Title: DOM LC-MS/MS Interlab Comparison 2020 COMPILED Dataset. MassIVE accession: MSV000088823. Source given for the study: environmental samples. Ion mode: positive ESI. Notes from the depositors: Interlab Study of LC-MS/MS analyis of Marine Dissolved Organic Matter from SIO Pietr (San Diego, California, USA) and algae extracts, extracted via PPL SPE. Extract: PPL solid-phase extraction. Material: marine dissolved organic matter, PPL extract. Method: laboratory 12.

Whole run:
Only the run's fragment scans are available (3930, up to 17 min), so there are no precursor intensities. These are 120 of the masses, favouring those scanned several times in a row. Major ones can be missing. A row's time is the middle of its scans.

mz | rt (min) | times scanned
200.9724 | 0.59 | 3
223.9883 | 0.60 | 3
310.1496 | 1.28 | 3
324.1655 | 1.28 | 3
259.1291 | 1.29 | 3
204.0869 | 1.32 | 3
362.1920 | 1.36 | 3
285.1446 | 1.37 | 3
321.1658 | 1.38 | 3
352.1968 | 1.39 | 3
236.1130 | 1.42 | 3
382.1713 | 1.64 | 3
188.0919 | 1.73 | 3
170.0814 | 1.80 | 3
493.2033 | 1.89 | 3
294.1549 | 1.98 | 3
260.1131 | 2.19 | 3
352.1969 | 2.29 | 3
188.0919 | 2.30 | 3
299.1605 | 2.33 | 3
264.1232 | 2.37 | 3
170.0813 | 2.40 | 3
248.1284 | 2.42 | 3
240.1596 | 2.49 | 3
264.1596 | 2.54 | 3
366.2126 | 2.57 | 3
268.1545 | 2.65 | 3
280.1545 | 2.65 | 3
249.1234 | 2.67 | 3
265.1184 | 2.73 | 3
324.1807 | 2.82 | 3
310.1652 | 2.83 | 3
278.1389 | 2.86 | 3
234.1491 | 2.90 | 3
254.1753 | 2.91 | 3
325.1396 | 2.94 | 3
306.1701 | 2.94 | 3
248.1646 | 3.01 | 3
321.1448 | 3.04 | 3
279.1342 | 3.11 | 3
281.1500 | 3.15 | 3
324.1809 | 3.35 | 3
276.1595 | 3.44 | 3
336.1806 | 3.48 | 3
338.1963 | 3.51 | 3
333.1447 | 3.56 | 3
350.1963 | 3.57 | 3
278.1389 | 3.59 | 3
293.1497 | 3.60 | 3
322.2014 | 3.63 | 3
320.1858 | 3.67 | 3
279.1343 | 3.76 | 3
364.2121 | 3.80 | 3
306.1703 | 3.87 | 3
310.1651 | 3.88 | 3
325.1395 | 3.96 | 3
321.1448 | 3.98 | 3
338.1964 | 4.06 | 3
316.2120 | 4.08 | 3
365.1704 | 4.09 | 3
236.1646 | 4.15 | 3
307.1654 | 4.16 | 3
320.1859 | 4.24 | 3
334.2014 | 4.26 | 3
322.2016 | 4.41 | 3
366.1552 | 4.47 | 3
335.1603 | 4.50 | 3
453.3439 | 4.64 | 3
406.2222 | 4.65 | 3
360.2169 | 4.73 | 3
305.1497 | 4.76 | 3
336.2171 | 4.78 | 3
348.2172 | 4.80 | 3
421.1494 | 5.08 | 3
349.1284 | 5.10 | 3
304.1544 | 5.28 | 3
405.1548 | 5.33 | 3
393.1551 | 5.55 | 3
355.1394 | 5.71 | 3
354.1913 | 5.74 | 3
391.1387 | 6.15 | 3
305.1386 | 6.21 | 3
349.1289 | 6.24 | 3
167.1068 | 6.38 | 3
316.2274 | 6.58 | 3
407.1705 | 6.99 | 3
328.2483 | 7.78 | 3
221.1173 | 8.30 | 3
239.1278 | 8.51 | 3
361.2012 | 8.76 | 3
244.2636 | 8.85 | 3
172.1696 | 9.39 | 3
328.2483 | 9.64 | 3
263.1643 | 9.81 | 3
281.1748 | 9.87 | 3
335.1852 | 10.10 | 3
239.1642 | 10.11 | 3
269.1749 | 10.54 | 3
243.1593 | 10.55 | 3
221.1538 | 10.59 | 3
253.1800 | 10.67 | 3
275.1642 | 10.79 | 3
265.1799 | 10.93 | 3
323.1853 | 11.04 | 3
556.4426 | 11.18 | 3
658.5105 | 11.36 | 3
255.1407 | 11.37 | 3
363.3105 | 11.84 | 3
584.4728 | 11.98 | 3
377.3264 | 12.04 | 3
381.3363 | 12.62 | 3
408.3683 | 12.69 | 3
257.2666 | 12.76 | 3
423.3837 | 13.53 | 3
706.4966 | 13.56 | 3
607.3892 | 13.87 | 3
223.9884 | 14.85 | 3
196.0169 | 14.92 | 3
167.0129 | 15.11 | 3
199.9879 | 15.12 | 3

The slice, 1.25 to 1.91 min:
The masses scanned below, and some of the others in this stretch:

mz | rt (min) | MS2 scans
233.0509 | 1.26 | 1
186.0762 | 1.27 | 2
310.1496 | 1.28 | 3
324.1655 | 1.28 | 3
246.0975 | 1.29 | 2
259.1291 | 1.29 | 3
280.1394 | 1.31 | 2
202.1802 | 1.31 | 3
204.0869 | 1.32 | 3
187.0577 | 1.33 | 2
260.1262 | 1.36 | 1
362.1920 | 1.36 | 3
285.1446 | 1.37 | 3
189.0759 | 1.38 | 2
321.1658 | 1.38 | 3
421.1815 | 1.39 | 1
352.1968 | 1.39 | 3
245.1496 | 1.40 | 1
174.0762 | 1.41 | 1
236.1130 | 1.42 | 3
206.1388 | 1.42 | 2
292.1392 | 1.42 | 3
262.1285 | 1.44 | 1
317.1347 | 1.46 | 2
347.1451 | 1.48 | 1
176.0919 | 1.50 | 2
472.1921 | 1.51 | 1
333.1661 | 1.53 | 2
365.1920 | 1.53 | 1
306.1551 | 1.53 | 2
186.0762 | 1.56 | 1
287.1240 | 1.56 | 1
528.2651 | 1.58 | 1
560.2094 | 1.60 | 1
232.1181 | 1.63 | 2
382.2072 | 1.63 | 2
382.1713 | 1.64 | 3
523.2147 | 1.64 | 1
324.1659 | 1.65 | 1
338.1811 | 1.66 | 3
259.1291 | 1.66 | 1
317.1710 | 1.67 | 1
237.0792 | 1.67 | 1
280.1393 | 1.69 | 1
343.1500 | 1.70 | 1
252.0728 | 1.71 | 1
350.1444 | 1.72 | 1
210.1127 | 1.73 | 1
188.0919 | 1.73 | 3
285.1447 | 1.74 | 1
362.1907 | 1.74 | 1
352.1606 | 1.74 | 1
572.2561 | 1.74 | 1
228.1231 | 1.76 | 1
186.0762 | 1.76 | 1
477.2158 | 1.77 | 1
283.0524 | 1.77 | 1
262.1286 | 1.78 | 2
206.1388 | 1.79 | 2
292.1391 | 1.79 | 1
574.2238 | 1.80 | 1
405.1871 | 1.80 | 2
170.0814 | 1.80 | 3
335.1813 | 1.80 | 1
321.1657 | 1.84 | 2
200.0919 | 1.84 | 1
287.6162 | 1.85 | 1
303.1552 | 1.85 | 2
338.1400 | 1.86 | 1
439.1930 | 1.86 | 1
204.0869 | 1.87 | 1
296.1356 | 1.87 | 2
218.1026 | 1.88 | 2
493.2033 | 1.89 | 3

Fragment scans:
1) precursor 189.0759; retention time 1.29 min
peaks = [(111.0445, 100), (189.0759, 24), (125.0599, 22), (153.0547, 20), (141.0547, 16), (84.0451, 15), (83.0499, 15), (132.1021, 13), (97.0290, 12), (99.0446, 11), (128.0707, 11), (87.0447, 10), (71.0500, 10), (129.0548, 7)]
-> The ion is C8H13O5+. Estimated probability 1.00.
Peaks: 189.0759: C8H13O5+ (precursor); 153.0547: C8H9O3+; 141.0547: C7H9O3+; 129.0548: C6H9O3+; 125.0599: C7H9O2+; 111.0445: C6H7O2+; 99.0446: C5H7O2+; 97.0290: C5H5O2+; 87.0447: C4H7O2+; 83.0499: C5H7O+; 71.0500: C4H7O+

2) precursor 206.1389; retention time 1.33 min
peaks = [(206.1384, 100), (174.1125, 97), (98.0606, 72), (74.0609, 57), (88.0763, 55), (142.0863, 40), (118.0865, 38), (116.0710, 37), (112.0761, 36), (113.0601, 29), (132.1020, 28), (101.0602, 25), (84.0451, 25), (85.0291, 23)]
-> The ion is C9H20NO4+. Estimated probability 1.00.
Peaks: 206.1384: C9H20NO4+ (precursor); 174.1125: C8H16NO3+; 142.0863: C7H12NO2+; 132.1020: C6H14NO2+; 118.0865: C5H12NO2+; 116.0710: C5H10NO2+; 113.0601: C6H9O2+; 112.0761: C6H10NO+; 101.0602: C5H9O2+; 98.0606: C5H8NO+; 88.0763: C4H10NO+; 85.0291: C4H5O2+; 84.0451: C4H6NO+; 74.0609: C3H8NO+

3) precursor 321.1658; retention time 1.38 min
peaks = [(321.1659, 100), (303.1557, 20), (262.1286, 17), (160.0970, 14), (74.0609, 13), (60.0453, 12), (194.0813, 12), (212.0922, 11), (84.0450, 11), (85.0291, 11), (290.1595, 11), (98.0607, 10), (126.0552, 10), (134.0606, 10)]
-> Likely formula C13H24N2O7 ([M+H]+, ion C13H25N2O7+). Estimated probability 0.85.
Peaks: 321.1659: C13H25N2O7+ (precursor); 303.1557: C13H23N2O6+; 262.1286: C11H20NO6+; 212.0922: C10H14NO4+; 194.0813: C10H12NO3+; 160.0970: C7H14NO3+; 134.0606: C8H8NO+; 126.0552: C6H8NO2+; 98.0607: C5H8NO+; 85.0291: C4H5O2+; 84.0450: C4H6NO+; 74.0609: C3H8NO+; 60.0453: C2H6NO+

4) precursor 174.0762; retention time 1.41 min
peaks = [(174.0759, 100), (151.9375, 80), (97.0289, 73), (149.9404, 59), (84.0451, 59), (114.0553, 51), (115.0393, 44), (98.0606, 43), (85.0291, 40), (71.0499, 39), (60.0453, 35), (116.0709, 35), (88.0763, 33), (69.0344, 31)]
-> The ion is C7H12NO4+. Estimated probability 1.00.
Peaks: 174.0759: C7H12NO4+ (precursor); 116.0709: C5H10NO2+; 115.0393: C5H7O3+; 114.0553: C5H8NO2+; 98.0606: C5H8NO+; 97.0289: C5H5O2+; 88.0763: C4H10NO+; 85.0291: C4H5O2+; 84.0451: C4H6NO+; 71.0499: C4H7O+; 69.0344: C4H5O+; 60.0453: C2H6NO+

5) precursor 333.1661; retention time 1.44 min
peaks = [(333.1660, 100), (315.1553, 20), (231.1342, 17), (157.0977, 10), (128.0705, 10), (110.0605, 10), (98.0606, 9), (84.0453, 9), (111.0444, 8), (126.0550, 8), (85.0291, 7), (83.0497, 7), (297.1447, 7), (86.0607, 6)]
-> Likely formula C14H24N2O7 ([M+H]+, ion C14H25N2O7+). Estimated probability 0.78.
Peaks: 333.1660: C14H25N2O7+ (precursor); 315.1553: C14H23N2O6+; 297.1447: C14H21N2O5+; 231.1342: C10H19N2O4+; 157.0977: C7H13N2O2+; 128.0705: C6H10NO2+; 126.0550: C6H8NO2+; 111.0444: C6H7O2+; 110.0605: C6H8NO+; 98.0606: C5H8NO+; 86.0607: C4H8NO+; 85.0291: C4H5O2+; 84.0453: C4H6NO+; 83.0497: C5H7O+

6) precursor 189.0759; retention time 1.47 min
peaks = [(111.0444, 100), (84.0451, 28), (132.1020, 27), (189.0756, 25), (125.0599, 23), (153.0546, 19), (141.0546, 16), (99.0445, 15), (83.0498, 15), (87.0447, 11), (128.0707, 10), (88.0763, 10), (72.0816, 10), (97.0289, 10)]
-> The ion is C8H13O5+. Estimated probability 1.00.
Peaks: 189.0756: C8H13O5+ (precursor); 153.0546: C8H9O3+; 141.0546: C7H9O3+; 125.0599: C7H9O2+; 111.0444: C6H7O2+; 99.0445: C5H7O2+; 97.0289: C5H5O2+; 87.0447: C4H7O2+; 83.0498: C5H7O+

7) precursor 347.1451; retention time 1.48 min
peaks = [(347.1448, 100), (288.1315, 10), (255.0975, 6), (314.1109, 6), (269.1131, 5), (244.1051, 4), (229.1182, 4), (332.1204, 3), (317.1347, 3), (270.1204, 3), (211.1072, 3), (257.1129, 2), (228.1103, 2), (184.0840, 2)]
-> Likely formula C14H22N2O8 ([M+H]+, ion C14H23N2O8+). Estimated probability 0.98. Likely class: Carboxylic acids and derivatives.
Peaks: 347.1448: C14H23N2O8+ (precursor); 317.1347: C13H21N2O7+; 314.1109: C13H18N2O7+•; 288.1315: C12H20N2O6+•; 269.1131: C12H17N2O5+; 255.0975: C11H15N2O5+; 229.1182: C10H17N2O4+; 228.1103: C10H16N2O4+•; 184.0840: C8H12N2O3+•
Structure candidates for C14H22N2O8 [M+H]+, most likely first: Porphyra-334, COC1=C(NC(C(=O)O)C(C)O)CC(O)(CO)CC1=NCC(=O)O 0.12; none of these 0.88

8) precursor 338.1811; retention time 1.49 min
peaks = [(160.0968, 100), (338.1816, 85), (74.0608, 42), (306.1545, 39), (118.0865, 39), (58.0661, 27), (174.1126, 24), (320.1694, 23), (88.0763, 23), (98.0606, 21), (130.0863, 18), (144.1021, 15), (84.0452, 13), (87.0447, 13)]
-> Likely formula C14H27NO8 ([M+H]+, ion C14H28NO8+). Estimated probability 0.94. Likely class: Organooxygen compounds.
Peaks: 338.1816: C14H28NO8+ (precursor); 174.1126: C8H16NO3+; 160.0968: C7H14NO3+; 144.1021: C7H14NO2+; 130.0863: C6H12NO2+; 118.0865: C5H12NO2+; 98.0606: C5H8NO+; 88.0763: C4H10NO+; 87.0447: C4H7O2+; 84.0452: C4H6NO+; 74.0608: C3H8NO+; 58.0661: C3H8N+

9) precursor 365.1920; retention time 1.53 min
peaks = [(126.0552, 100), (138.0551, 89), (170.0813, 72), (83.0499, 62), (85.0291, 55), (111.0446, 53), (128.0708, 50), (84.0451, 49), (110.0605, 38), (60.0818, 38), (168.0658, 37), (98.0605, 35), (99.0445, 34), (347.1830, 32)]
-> Ion formula probably C15H29N2O8+. Estimated probability 0.52.
Peaks: 347.1830: C15H27N2O7+; 170.0813: C8H12NO3+; 168.0658: C8H10NO3+; 138.0551: C7H8NO2+; 128.0708: C6H10NO2+; 126.0552: C6H8NO2+; 111.0446: C6H7O2+; 110.0605: C6H8NO+; 99.0445: C5H7O2+; 98.0605: C5H8NO+; 85.0291: C4H5O2+; 84.0451: C4H6NO+; 83.0499: C5H7O+; 60.0818: C3H10N+

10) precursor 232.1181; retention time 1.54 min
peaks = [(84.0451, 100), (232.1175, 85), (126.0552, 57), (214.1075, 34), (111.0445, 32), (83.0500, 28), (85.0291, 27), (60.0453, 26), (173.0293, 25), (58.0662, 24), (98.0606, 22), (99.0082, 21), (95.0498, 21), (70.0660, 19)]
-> The ion is C10H18NO5+. Estimated probability 1.00.
Peaks: 232.1175: C10H18NO5+ (precursor); 214.1075: C10H16NO4+; 126.0552: C6H8NO2+; 111.0445: C6H7O2+; 99.0082: C4H3O3+; 98.0606: C5H8NO+; 95.0498: C6H7O+; 85.0291: C4H5O2+; 84.0451: C4H6NO+; 83.0500: C5H7O+; 70.0660: C4H8N+; 60.0453: C2H6NO+; 58.0662: C3H8N+

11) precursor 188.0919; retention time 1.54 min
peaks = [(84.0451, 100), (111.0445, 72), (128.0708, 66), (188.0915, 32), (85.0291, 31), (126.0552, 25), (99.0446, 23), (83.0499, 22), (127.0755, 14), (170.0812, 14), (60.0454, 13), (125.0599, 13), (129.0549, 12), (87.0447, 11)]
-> The ion is C8H14NO4+. Estimated probability 1.00. Likely class: Organooxygen compounds.
Peaks: 188.0915: C8H14NO4+ (precursor); 170.0812: C8H12NO3+; 129.0549: C6H9O3+; 128.0708: C6H10NO2+; 127.0755: C7H11O2+; 126.0552: C6H8NO2+; 125.0599: C7H9O2+; 111.0445: C6H7O2+; 99.0446: C5H7O2+; 87.0447: C4H7O2+; 85.0291: C4H5O2+; 84.0451: C4H6NO+; 83.0499: C5H7O+; 60.0454: C2H6NO+

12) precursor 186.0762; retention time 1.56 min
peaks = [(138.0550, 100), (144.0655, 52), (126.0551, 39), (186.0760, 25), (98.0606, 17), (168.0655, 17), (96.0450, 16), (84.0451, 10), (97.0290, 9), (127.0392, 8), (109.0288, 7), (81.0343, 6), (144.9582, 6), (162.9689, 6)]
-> The ion is C8H12NO4+. May be an in-source fragment. Estimated probability 1.00.
Peaks: 186.0760: C8H12NO4+ (precursor); 168.0655: C8H10NO3+; 144.0655: C6H10NO3+; 138.0550: C7H8NO2+; 127.0392: C6H7O3+; 126.0551: C6H8NO2+; 109.0288: C6H5O2+; 98.0606: C5H8NO+; 97.0290: C5H5O2+; 96.0450: C5H6NO+; 84.0451: C4H6NO+; 81.0343: C5H5O+

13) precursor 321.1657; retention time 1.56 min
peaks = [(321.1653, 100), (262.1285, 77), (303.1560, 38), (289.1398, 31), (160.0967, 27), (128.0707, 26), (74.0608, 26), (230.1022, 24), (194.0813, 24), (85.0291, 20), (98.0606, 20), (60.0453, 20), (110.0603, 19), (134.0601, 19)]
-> Likely formula C13H24N2O7 ([M+H]+, ion C13H25N2O7+). Estimated probability 0.83.
Peaks: 321.1653: C13H25N2O7+ (precursor); 303.1560: C13H23N2O6+; 289.1398: C12H21N2O6+; 262.1285: C11H20NO6+; 230.1022: C10H16NO5+; 194.0813: C10H12NO3+; 160.0967: C7H14NO3+; 134.0601: C8H8NO+; 128.0707: C6H10NO2+; 110.0603: C6H8NO+; 98.0606: C5H8NO+; 85.0291: C4H5O2+; 74.0608: C3H8NO+; 60.0453: C2H6NO+

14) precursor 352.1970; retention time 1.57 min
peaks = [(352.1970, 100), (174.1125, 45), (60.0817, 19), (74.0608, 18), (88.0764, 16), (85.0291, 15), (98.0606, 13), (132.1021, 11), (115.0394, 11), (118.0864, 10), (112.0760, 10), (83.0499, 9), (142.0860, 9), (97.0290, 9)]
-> Likely formula C15H29NO8 ([M+H]+, ion C15H30NO8+). Estimated probability 0.96. Likely class: Organooxygen compounds.
Peaks: 352.1970: C15H30NO8+ (precursor); 174.1125: C8H16NO3+; 142.0860: C7H12NO2+; 132.1021: C6H14NO2+; 118.0864: C5H12NO2+; 115.0394: C5H7O3+; 112.0760: C6H10NO+; 98.0606: C5H8NO+; 97.0290: C5H5O2+; 88.0764: C4H10NO+; 85.0291: C4H5O2+; 83.0499: C5H7O+; 74.0608: C3H8NO+; 60.0817: C3H10N+

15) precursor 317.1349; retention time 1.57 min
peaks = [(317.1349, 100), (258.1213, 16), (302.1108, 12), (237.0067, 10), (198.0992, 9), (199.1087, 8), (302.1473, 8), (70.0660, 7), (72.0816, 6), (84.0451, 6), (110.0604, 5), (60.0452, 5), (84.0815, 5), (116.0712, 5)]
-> Likely formula C13H20N2O7 ([M+H]+, ion C13H21N2O7+). Estimated probability 0.96.
Peaks: 317.1349: C13H21N2O7+ (precursor); 302.1108: C12H18N2O7+•; 258.1213: C11H18N2O5+•; 199.1087: C9H15N2O3+; 116.0712: C5H10NO2+; 110.0604: C6H8NO+; 84.0815: C5H10N+; 84.0451: C4H6NO+; 72.0816: C4H10N+; 70.0660: C4H8N+; 60.0452: C2H6NO+

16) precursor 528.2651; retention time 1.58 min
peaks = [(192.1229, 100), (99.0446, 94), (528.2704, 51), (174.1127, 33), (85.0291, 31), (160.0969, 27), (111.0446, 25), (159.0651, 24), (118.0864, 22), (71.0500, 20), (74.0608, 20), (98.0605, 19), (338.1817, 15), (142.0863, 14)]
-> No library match. No formula scored well. By mass alone: 174.1127 C8H16NO3+, 142.0863 C7H12NO2+, 118.0864 C5H12NO2+, 111.0446 C6H7O2+, 99.0446 C5H7O2+, 98.0605 C5H8NO+, 85.0291 C4H5O2+, 74.0608 C3H8NO+.

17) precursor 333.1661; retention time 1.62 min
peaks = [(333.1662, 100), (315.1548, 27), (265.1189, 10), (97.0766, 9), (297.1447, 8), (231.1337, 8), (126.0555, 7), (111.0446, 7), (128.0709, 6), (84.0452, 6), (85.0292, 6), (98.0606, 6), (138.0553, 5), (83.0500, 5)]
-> Likely formula C14H24N2O7 ([M+H]+, ion C14H25N2O7+). Estimated probability 0.78.
Peaks: 333.1662: C14H25N2O7+ (precursor); 297.1447: C14H21N2O5+; 265.1189: C13H17N2O4+; 231.1337: C10H19N2O4+; 138.0553: C7H8NO2+; 128.0709: C6H10NO2+; 126.0555: C6H8NO2+; 111.0446: C6H7O2+; 98.0606: C5H8NO+; 97.0766: C5H9N2+; 85.0292: C4H5O2+; 84.0452: C4H6NO+; 83.0500: C5H7O+

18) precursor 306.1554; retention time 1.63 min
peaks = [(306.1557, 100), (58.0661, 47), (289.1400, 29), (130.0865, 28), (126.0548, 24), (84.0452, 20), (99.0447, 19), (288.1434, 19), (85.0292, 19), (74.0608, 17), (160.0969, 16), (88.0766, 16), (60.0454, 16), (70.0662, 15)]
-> The ion is C13H24NO7+. Estimated probability 0.99.
Peaks: 306.1557: C13H24NO7+ (precursor); 160.0969: C7H14NO3+; 130.0865: C6H12NO2+; 126.0548: C6H8NO2+; 99.0447: C5H7O2+; 88.0766: C4H10NO+; 85.0292: C4H5O2+; 84.0452: C4H6NO+; 74.0608: C3H8NO+; 70.0662: C4H8N+; 60.0454: C2H6NO+; 58.0661: C3H8N+

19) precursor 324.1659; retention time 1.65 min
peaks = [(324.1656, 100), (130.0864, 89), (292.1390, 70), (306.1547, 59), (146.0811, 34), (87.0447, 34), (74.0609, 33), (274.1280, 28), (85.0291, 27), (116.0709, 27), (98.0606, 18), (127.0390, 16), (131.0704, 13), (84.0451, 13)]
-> The ion is C13H26NO8+. Estimated probability 1.00. Likely class: Organooxygen compounds.
Peaks: 324.1656: C13H26NO8+ (precursor); 306.1547: C13H24NO7+; 292.1390: C12H22NO7+; 146.0811: C6H12NO3+; 131.0704: C6H11O3+; 130.0864: C6H12NO2+; 127.0390: C6H7O3+; 116.0709: C5H10NO2+; 98.0606: C5H8NO+; 87.0447: C4H7O2+; 85.0291: C4H5O2+; 84.0451: C4H6NO+; 74.0609: C3H8NO+

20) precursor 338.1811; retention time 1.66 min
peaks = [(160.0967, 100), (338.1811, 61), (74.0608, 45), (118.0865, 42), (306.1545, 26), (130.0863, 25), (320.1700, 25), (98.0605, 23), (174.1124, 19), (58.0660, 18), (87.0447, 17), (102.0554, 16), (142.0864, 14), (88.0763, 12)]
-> Likely formula C14H27NO8 ([M+H]+, ion C14H28NO8+). Estimated probability 0.95. Likely class: Organooxygen compounds.
Peaks: 338.1811: C14H28NO8+ (precursor); 174.1124: C8H16NO3+; 160.0967: C7H14NO3+; 142.0864: C7H12NO2+; 130.0863: C6H12NO2+; 118.0865: C5H12NO2+; 102.0554: C4H8NO2+; 98.0605: C5H8NO+; 88.0763: C4H10NO+; 87.0447: C4H7O2+; 74.0608: C3H8NO+; 58.0660: C3H8N+

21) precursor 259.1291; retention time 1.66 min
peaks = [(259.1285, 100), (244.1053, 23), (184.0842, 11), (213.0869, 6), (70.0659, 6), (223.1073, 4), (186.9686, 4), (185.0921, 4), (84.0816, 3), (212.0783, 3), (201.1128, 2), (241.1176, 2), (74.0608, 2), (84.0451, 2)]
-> The ion is C11H19N2O5+. Estimated probability 0.99.
Peaks: 259.1285: C11H19N2O5+ (precursor); 244.1053: C10H16N2O5+•; 213.0869: C9H13N2O4+; 201.1128: C10H17O4+; 185.0921: C8H13N2O3+; 184.0842: C8H12N2O3+•; 84.0816: C5H10N+; 84.0451: C4H6NO+; 74.0608: C3H8NO+; 70.0659: C4H8N+

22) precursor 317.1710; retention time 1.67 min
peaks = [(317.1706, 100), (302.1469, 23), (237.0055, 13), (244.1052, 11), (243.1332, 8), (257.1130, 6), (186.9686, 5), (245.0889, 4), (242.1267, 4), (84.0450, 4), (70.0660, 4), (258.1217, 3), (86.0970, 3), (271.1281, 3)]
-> Likely formula C14H24N2O6 ([M+H]+, ion C14H25N2O6+).

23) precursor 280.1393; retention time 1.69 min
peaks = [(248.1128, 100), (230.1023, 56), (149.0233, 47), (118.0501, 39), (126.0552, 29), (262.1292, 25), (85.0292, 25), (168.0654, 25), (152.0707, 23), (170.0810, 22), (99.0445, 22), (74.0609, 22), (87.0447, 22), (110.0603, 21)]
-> Likely formula C11H21NO7 ([M+H]+, ion C11H22NO7+). Estimated probability 0.97.
Peaks: 262.1292: C11H20NO6+; 248.1128: C10H18NO6+; 230.1023: C10H16NO5+; 170.0810: C8H12NO3+; 168.0654: C8H10NO3+; 152.0707: C8H10NO2+; 149.0233: C8H5O3+; 126.0552: C6H8NO2+; 118.0501: C4H8NO3+; 110.0603: C6H8NO+; 99.0445: C5H7O2+; 87.0447: C4H7O2+; 85.0292: C4H5O2+; 74.0609: C3H8NO+

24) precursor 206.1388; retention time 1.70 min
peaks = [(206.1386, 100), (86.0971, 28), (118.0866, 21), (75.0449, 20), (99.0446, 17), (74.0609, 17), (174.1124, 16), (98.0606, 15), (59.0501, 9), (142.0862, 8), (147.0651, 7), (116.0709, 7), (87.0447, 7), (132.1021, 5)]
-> The ion is C9H20NO4+. Estimated probability 0.99.
Peaks: 206.1386: C9H20NO4+ (precursor); 174.1124: C8H16NO3+; 147.0651: C6H11O4+; 142.0862: C7H12NO2+; 132.1021: C6H14NO2+; 118.0866: C5H12NO2+; 116.0709: C5H10NO2+; 99.0446: C5H7O2+; 98.0606: C5H8NO+; 87.0447: C4H7O2+; 86.0971: C5H12N+; 75.0449: C3H7O2+; 74.0609: C3H8NO+; 59.0501: C3H7O+

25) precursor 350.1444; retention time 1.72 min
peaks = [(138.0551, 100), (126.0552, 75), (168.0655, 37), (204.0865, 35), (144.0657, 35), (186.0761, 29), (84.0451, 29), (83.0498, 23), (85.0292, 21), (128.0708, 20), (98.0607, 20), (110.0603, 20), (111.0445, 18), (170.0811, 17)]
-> The ion is C14H24NO9+. Estimated probability 1.00.
Peaks: 204.0865: C8H14NO5+; 186.0761: C8H12NO4+; 170.0811: C8H12NO3+; 168.0655: C8H10NO3+; 144.0657: C6H10NO3+; 138.0551: C7H8NO2+; 128.0708: C6H10NO2+; 126.0552: C6H8NO2+; 111.0445: C6H7O2+; 110.0603: C6H8NO+; 98.0607: C5H8NO+; 85.0292: C4H5O2+; 84.0451: C4H6NO+; 83.0498: C5H7O+

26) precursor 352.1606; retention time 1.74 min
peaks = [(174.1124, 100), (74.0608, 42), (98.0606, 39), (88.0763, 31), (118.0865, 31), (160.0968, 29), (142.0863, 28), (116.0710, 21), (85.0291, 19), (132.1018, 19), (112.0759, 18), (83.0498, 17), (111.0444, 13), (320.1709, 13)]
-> Ion formula probably C14H26NO9+. Estimated probability 0.85.
Peaks: 174.1124: C8H16NO3+; 160.0968: C7H14NO3+; 142.0863: C7H12NO2+; 132.1018: C6H14NO2+; 118.0865: C5H12NO2+; 116.0710: C5H10NO2+; 112.0759: C6H10NO+; 111.0444: C6H7O2+; 98.0606: C5H8NO+; 88.0763: C4H10NO+; 85.0291: C4H5O2+; 83.0498: C5H7O+; 74.0608: C3H8NO+

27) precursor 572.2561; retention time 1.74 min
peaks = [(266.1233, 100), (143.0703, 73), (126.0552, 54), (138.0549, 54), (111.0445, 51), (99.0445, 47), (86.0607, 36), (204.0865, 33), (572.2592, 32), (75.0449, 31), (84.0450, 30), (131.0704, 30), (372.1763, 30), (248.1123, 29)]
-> Ion formula probably C23H42NO15+. Estimated probability 0.53.
Peaks: 572.2592: C23H42NO15+ (precursor); 204.0865: C8H14NO5+; 143.0703: C7H11O3+; 138.0549: C7H8NO2+; 131.0704: C6H11O3+; 126.0552: C6H8NO2+; 111.0445: C6H7O2+; 99.0445: C5H7O2+; 86.0607: C4H8NO+; 84.0450: C4H6NO+; 75.0449: C3H7O2+

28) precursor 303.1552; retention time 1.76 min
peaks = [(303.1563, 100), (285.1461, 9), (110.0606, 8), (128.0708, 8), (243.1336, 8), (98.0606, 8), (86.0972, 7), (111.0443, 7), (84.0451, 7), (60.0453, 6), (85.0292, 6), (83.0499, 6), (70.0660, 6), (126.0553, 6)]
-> The ion is C13H23N2O6+. Estimated probability 0.98.
Peaks: 303.1563: C13H23N2O6+ (precursor); 285.1461: C13H21N2O5+; 128.0708: C6H10NO2+; 126.0553: C6H8NO2+; 111.0443: C6H7O2+; 110.0606: C6H8NO+; 98.0606: C5H8NO+; 86.0972: C5H12N+; 85.0292: C4H5O2+; 84.0451: C4H6NO+; 83.0499: C5H7O+; 70.0660: C4H8N+; 60.0453: C2H6NO+

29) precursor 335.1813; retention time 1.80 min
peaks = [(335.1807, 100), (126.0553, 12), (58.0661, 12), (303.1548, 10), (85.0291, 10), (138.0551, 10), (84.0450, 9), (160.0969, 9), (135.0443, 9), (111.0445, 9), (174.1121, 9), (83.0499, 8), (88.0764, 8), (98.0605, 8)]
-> The ion is C14H27N2O7+. Another ion of the same compound would help confirm this. Estimated probability 0.93.
Peaks: 335.1807: C14H27N2O7+ (precursor); 174.1121: C8H16NO3+; 160.0969: C7H14NO3+; 138.0551: C7H8NO2+; 135.0443: C8H7O2+; 126.0553: C6H8NO2+; 111.0445: C6H7O2+; 98.0605: C5H8NO+; 88.0764: C4H10NO+; 85.0291: C4H5O2+; 84.0450: C4H6NO+; 83.0499: C5H7O+; 58.0661: C3H8N+

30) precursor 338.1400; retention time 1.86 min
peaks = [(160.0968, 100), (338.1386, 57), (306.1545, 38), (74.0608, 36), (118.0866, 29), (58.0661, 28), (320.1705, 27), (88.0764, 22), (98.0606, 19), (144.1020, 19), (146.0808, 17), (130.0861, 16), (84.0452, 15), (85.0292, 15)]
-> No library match. No formula scored well. By mass alone: 144.1020 C7H14NO2+, 118.0866 C5H12NO2+, 98.0606 C5H8NO+, 88.0764 C4H10NO+, 85.0292 C4H5O2+, 84.0452 C4H6NO+, 74.0608 C3H8NO+. Possible markers: 84.0452 (glutamate or glutamine fragment).

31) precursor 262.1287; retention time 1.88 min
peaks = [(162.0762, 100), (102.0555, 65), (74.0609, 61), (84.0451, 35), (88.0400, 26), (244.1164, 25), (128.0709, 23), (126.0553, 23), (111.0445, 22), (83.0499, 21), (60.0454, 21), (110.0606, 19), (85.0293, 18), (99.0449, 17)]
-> Likely formula C11H19NO6 ([M+H]+, ion C11H20NO6+). Estimated probability 0.86.
Peaks: 162.0762: C6H12NO4+; 128.0709: C6H10NO2+; 126.0553: C6H8NO2+; 111.0445: C6H7O2+; 110.0606: C6H8NO+; 102.0555: C4H8NO2+; 99.0449: C5H7O2+; 88.0400: C3H6NO2+; 85.0293: C4H5O2+; 84.0451: C4H6NO+; 83.0499: C5H7O+; 74.0609: C3H8NO+; 60.0454: C2H6NO+

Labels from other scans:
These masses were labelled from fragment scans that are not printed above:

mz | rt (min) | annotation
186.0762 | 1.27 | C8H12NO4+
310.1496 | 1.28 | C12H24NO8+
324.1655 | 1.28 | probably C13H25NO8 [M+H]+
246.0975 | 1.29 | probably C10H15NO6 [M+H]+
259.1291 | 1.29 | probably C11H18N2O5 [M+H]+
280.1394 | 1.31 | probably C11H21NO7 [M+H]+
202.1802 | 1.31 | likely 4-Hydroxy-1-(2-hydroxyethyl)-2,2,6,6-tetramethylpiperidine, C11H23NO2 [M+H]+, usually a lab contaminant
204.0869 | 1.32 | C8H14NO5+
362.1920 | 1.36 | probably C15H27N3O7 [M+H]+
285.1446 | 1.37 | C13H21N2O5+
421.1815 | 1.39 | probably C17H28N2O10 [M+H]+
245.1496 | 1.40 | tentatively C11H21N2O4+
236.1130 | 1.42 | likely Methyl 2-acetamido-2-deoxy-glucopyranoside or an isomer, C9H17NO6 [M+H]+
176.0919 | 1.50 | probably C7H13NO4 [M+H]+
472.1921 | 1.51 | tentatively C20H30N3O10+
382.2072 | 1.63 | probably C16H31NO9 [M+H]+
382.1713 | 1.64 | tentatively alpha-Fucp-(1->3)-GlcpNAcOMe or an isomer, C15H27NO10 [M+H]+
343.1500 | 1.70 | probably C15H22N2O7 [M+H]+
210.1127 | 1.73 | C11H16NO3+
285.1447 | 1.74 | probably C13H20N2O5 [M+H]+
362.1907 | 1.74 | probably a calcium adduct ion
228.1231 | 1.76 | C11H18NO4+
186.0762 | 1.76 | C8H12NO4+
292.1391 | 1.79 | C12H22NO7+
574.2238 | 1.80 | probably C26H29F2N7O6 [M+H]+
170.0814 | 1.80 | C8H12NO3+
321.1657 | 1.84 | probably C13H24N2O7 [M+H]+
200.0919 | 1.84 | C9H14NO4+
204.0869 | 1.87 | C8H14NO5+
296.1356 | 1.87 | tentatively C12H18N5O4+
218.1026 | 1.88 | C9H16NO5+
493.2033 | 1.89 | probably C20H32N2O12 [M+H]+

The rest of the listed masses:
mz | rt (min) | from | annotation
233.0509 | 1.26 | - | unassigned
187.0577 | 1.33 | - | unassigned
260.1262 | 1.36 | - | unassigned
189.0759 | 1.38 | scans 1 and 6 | C8H13O5+
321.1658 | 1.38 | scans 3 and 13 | probably C13H24N2O7 [M+H]+
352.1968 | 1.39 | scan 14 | probably C15H29NO8 [M+H]+
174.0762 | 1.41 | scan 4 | C7H12NO4+
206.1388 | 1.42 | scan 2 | C9H20NO4+
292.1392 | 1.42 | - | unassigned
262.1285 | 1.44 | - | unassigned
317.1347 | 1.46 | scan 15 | probably C13H20N2O7 [M+H]+
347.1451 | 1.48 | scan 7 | probably C14H22N2O8 [M+H]+
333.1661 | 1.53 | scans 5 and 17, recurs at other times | probably C14H24N2O7 [M+H]+ (perhaps background, or a peak's tail)
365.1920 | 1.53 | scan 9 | tentatively C15H29N2O8+
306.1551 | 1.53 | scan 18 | C13H24NO7+
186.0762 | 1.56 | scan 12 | C8H12NO4+
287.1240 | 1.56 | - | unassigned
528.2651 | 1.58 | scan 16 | unassigned
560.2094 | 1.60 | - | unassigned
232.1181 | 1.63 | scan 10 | C10H18NO5+
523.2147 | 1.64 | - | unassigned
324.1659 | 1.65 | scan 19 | C13H26NO8+
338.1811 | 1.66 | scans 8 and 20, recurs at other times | probably C14H27NO8 [M+H]+ (perhaps background, or a peak's tail)
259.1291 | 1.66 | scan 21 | C11H19N2O5+
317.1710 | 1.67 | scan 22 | probably C14H24N2O6 [M+H]+
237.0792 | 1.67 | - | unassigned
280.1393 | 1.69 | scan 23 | probably C11H21NO7 [M+H]+
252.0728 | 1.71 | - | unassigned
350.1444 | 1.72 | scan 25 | C14H24NO9+
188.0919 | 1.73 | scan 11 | C8H14NO4+
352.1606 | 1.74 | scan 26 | tentatively C14H26NO9+
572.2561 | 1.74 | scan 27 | tentatively C23H42NO15+
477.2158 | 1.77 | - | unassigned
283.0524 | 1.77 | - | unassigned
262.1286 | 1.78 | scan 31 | probably C11H19NO6 [M+H]+
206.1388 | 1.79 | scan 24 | C9H20NO4+
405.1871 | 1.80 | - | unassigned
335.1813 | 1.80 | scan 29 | probably C14H27N2O7+
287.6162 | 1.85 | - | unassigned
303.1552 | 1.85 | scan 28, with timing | probably [M+H-H2O]+ of the molecule that gives 321.1657 (C13H24N2O7)
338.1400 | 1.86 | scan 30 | unassigned
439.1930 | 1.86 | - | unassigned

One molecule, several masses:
- At 1.84 min, 2 masses probably come from one molecule, C13H24N2O7: 321.1657 [M+H]+ and 303.1552 [M+H-H2O]+.